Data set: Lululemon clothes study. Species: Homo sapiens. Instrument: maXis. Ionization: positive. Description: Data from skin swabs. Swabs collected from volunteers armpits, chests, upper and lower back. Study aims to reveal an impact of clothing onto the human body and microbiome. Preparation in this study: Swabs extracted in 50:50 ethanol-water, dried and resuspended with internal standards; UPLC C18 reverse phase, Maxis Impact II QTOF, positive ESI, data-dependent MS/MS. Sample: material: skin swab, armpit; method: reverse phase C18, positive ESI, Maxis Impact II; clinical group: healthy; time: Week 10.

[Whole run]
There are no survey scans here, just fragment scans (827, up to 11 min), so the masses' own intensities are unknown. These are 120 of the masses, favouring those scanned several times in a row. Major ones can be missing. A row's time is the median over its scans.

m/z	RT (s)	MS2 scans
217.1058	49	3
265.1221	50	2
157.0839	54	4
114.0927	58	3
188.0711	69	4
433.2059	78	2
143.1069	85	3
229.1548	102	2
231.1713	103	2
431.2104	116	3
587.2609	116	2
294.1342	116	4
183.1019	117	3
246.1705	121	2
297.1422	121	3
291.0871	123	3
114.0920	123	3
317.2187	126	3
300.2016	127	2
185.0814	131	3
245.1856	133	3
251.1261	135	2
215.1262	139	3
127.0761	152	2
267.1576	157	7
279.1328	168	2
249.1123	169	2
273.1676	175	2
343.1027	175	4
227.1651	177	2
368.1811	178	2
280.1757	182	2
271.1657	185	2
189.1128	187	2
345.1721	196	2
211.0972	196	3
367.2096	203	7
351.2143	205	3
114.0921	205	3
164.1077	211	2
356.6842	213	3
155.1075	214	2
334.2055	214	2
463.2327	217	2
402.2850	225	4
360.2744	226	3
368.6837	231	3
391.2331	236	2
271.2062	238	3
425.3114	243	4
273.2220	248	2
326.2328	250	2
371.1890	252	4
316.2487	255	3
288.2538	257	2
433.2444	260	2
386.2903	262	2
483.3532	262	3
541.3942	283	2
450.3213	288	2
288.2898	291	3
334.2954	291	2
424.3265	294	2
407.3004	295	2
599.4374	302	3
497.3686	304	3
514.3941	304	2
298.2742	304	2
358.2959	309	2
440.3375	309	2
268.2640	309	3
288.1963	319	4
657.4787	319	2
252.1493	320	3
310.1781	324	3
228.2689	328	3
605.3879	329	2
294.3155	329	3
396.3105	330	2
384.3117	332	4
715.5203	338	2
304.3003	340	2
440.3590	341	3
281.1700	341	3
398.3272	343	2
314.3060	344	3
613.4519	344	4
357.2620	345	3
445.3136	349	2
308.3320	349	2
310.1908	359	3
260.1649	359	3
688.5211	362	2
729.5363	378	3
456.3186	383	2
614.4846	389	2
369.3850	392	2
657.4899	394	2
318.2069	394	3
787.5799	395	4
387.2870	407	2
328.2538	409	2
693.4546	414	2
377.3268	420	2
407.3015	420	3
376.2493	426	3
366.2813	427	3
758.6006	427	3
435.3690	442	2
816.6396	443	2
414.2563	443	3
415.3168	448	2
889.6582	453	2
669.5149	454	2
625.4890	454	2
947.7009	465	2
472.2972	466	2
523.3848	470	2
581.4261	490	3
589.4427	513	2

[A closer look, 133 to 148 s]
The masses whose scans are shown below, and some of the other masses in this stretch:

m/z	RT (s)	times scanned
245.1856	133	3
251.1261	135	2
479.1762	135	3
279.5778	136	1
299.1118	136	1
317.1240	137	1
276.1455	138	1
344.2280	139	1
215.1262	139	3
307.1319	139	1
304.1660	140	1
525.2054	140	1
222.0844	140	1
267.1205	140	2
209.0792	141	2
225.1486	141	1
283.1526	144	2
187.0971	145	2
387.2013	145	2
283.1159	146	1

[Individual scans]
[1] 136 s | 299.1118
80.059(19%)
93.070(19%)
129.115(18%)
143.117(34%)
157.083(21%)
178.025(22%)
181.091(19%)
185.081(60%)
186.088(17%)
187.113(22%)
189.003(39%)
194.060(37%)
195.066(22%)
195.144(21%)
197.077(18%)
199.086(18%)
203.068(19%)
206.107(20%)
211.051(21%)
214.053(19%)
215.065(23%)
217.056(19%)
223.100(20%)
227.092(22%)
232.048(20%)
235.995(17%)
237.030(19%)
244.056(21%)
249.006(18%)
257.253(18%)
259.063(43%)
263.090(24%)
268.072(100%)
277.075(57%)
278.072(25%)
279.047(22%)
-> Precursor loses CH5N to 268.072, 2 H2O to 263.090. Small ions: 93.070 C7H9+.

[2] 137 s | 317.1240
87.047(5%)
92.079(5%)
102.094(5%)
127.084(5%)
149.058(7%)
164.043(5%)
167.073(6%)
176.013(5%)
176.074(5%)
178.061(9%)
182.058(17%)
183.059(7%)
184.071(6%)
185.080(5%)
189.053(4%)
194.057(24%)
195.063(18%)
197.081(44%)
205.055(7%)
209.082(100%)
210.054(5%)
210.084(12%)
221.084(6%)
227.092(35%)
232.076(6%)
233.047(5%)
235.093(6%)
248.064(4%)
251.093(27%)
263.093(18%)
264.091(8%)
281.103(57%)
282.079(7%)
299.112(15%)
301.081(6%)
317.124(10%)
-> The ion is C14H21O8+. May be an in-source fragment.
Annotated peaks: 317.124 = C14H21O8+ precursor; 299.112 = C14H19O7+; 281.103 = C14H17O6+; 263.093 = C14H15O5+; 251.093 = C13H15O5+; 233.047 = C12H9O5+; 227.092 = C11H15O5+; 221.084 = C12H13O4+; 209.082 = C11H13O4+; 197.081 = C10H13O4+; 189.053 = C11H9O3+; 185.080 = C9H13O4+; 149.058 = C9H9O2+

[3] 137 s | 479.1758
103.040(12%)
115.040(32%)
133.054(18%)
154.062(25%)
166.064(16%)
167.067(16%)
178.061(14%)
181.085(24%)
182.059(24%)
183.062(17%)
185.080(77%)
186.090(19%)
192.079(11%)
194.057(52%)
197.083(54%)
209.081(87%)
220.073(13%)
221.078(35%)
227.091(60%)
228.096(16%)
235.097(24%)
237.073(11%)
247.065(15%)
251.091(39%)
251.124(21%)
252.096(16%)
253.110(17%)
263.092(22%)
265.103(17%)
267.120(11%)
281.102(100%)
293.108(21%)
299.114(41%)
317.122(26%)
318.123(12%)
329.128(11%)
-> Likely Kelampayoside A, COc1cc(OC2OC(COC3OCC(O)(CO)C3O)C(O)C(O)C2O)cc(OC)c1OC or a close isomer (C20H30O13, [M+H]+). Likely class: Organooxygen compounds.
Annotated peaks: 317.122 = C14H21O8+; 299.114 = C14H19O7+; 281.102 = C14H17O6+; 267.120 = C14H19O5+; 263.092 = C14H15O5+; 253.110 = C13H17O5+; 251.091 = C13H15O5+; 247.065 = C6H15O10+; 235.097 = C13H15O4+; 227.091 = C11H15O5+; 221.078 = C12H13O4+; 209.081 = C11H13O4+; 197.083 = C10H13O4+; 185.080 = C9H13O4+; 181.085 = C10H13O3+; 115.040 = C5H7O3+; 103.040 = C4H7O3+
Ranked candidates for C20H30O13 [M+H]+: Kelampayoside A, COc1cc(OC2OC(COC3OCC(O)(CO)C3O)C(O)C(O)C2O)cc(OC)c1OC, p=0.23; COc1cc(OC2OC(COC3OCC(O)C(O)C3O)C(O)C(O)C2O)cc(OC)c1OC, p=0.03; none of these, p=0.74

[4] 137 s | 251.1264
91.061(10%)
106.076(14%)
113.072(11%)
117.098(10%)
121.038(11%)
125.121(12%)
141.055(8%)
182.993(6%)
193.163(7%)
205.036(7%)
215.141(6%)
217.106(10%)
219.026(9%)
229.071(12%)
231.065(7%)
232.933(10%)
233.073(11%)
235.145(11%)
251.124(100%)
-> Ion formula probably C12H20NaO4+. This scan alone may not settle the call.

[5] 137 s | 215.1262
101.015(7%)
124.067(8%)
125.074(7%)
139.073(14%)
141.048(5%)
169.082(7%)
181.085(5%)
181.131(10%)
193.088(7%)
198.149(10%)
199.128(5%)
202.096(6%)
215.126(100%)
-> Ion formula probably C11H19O4+. This scan alone may not settle the call.

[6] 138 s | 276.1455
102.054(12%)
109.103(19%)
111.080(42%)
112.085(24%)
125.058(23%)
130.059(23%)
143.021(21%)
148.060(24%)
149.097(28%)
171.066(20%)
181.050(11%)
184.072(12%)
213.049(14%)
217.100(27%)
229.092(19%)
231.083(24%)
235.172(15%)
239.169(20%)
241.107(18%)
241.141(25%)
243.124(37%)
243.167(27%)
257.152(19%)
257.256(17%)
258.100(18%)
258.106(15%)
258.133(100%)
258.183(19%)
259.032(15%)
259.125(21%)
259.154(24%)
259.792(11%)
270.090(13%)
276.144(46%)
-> The ion is C12H22NO6+. This scan alone may not settle the call.

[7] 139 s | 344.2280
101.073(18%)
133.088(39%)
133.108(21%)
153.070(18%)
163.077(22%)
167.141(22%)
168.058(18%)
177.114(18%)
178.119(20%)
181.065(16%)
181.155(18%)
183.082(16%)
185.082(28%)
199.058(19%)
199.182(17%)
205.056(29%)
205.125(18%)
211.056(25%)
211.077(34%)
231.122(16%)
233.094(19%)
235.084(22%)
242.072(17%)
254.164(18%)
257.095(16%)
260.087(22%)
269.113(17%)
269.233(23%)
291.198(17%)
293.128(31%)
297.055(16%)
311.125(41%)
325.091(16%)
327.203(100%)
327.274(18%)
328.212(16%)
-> The ion is C14H34NO8+. This scan alone may not settle the call. Much of the strong signal is not assigned to this ion.

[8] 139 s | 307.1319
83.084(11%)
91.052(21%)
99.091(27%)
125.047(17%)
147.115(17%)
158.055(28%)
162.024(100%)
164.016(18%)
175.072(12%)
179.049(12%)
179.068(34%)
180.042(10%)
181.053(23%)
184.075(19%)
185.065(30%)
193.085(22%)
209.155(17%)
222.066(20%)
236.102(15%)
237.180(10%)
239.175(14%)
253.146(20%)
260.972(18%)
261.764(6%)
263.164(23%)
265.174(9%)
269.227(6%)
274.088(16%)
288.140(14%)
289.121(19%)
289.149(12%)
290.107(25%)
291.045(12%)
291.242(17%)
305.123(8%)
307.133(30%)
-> Precursor loses NH3 to 290.107, H2O to 289.121, H3PO4 to 209.155. Small ions: 99.091 C5H11N2+, 83.084 C6H11+.

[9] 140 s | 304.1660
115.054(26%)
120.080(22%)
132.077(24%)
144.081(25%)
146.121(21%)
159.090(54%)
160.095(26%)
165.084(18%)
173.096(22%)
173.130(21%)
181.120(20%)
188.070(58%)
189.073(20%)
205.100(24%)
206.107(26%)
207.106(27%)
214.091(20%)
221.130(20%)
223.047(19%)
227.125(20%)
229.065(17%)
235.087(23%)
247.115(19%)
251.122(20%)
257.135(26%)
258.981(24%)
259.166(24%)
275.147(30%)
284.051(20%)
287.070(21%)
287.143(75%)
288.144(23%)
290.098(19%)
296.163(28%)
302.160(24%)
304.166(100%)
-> Ion formula probably C16H22N3O3+.

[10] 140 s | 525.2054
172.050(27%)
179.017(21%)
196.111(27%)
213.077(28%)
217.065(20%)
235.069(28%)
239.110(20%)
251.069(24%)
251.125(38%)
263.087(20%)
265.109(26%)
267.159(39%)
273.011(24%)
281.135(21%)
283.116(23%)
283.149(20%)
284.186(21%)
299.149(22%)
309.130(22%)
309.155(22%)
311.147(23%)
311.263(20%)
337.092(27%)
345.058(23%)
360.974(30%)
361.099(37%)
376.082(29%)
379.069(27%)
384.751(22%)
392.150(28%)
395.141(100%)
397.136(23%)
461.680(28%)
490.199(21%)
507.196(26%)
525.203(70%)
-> Precursor loses H2O to 507.196. Ranked ion formulas (unconfirmed): C24H33N2O11+, score 0.20.

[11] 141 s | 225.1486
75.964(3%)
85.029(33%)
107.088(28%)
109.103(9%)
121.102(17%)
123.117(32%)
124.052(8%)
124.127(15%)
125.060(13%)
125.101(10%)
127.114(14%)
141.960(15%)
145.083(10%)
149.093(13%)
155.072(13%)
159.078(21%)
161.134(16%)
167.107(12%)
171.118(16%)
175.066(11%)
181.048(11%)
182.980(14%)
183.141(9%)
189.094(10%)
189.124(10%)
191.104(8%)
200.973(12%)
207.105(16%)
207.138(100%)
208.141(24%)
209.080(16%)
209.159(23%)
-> Ion formula probably C13H21O3+.
Annotated peaks: 207.138 = C13H19O2+; 171.118 = C13H15+; 167.107 = C10H15O2+; 161.134 = C12H17+; 127.114 = C8H15O+; 125.060 = C7H9O2+; 123.117 = C9H15+; 121.102 = C9H13+; 109.103 = C8H13+; 85.029 = C4H5O2+
Ranked candidates for C13H20O3 [M+H]+: CC(=O)C=CC12OC1(C)CC(O)CC2(C)C, p=0.12; CC(=O)CC(=O)C1=C(C)CC(O)CC1(C)C, p=0.05; CC1(O)CC2C3CC4CC2(CC4(C)O3)C1O, p=0.04; none of these, p=0.79

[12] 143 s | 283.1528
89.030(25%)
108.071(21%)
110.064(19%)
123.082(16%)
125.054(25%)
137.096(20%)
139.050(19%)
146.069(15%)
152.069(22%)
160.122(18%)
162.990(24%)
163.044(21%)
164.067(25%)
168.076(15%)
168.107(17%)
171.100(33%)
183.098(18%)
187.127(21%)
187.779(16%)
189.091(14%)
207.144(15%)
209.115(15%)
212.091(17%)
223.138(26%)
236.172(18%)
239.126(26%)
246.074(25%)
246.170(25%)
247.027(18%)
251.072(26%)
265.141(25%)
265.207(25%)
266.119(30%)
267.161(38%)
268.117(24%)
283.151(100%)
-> Ion formula probably C15H23O5+. This scan alone may not settle the call. Much of the strong signal is not assigned to this ion.

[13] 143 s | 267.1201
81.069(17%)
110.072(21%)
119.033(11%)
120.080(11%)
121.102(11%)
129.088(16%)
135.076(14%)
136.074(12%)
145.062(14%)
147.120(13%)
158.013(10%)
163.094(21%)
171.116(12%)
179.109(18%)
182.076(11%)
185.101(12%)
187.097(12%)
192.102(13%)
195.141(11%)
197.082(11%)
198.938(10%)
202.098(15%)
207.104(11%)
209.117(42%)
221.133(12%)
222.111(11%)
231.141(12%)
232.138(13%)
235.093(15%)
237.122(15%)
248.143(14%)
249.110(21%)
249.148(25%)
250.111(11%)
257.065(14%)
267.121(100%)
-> Precursor loses H2O to 249.110, CH4O to 235.093, C5H8O4 to 135.076. Small ions: 121.102 C9H13+.

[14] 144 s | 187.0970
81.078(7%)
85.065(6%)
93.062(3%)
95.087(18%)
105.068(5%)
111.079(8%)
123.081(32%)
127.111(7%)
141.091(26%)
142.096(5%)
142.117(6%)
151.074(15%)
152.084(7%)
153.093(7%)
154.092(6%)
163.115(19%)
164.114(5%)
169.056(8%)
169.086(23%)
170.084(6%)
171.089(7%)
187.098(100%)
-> Likely formula C9H14O4 ([M+H]+, ion C9H15O4+).
Annotated peaks: 187.098 = C9H15O4+ precursor; 169.086 = C9H13O3+; 151.074 = C9H11O2+; 141.091 = C8H13O2+; 123.081 = C8H11O+; 111.079 = C7H11O+; 95.087 = C7H11+; 85.065 = C5H9O+

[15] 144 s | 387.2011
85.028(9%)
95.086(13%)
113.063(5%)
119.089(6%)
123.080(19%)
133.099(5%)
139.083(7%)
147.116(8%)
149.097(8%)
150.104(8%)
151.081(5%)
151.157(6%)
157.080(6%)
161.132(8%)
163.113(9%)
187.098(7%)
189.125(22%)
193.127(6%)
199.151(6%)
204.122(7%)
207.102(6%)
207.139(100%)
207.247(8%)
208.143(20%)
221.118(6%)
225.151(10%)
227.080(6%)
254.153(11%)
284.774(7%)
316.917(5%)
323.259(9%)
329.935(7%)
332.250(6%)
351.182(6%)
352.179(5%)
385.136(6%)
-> Likely formula C19H30O8 ([M+H]+, ion C19H31O8+). Likely class: Fatty Acyls.
Annotated peaks: 351.182 = C19H27O6+; 225.151 = C13H21O3+; 221.118 = C13H17O3+; 207.139 = C13H19O2+; 207.102 = C12H15O3+; 187.098 = C9H15O4+; 163.113 = C11H15O+; 161.132 = C12H17+; 149.097 = C10H13O+; 147.116 = C11H15+; 123.080 = C8H11O+; 95.086 = C7H11+; 85.028 = C4H5O2+
Ranked candidates for C19H30O8 [M+H]+: Citroside A, CC(=O)C=C=C1C(C)(C)CC(O)CC1(C)OC1OC(CO)C(O)C(O)C1O, p=0.09; Macarangioside D, CC(C=CC1C(CO)=CC(=O)CC1(C)C)OC1OC(CO)C(O)C(O)C1O, p=0.03; none of these, p=0.88

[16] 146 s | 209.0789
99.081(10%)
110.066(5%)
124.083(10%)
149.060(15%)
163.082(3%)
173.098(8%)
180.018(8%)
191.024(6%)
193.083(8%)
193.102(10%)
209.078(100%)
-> Comes out with scan 14, and the two masses fit one molecule, C9H14O4, as [M+H]+ there and [M+Na]+ here. So this ion is probably C9H14NaO4+.

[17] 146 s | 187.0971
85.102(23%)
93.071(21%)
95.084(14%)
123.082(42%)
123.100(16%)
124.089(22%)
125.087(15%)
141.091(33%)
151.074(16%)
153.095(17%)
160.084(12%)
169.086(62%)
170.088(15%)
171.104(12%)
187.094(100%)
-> Ion formula probably C9H15O4+.
Annotated peaks: 187.094 = C9H15O4+ precursor; 169.086 = C9H13O3+; 151.074 = C9H11O2+; 141.091 = C8H13O2+; 123.082 = C8H11O+; 95.084 = C7H11+; 93.071 = C7H9+; 85.102 = C6H13+

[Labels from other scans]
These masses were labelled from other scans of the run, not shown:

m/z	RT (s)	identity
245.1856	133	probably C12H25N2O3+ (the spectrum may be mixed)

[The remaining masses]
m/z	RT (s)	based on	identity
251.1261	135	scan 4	tentatively C12H20NaO4+
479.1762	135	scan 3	likely Kelampayoside A or an isomer, C20H30O13 [M+H]+
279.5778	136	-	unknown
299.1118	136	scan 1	unknown
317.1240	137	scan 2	C14H21O8+
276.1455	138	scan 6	probably C12H22NO6+
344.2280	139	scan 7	probably C14H34NO8+ (the spectrum may be mixed)
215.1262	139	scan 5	tentatively C11H19O4+
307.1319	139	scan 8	unknown
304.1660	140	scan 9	tentatively C16H22N3O3+
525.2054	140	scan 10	unknown
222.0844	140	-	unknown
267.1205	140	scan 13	unknown
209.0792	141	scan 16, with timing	probably [M+Na]+ of the molecule that gives 187.0971 (C9H14O4)
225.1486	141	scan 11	tentatively C13H21O3+
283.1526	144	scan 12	tentatively C15H23O5+ (the spectrum may be mixed)
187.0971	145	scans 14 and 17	probably C9H14O4 [M+H]+
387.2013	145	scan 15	probably C19H30O8 [M+H]+
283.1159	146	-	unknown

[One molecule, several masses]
- At 145 s, 2 masses probably come from one molecule, C9H14O4: 187.0971 [M+H]+ and 209.0792 [M+Na]+.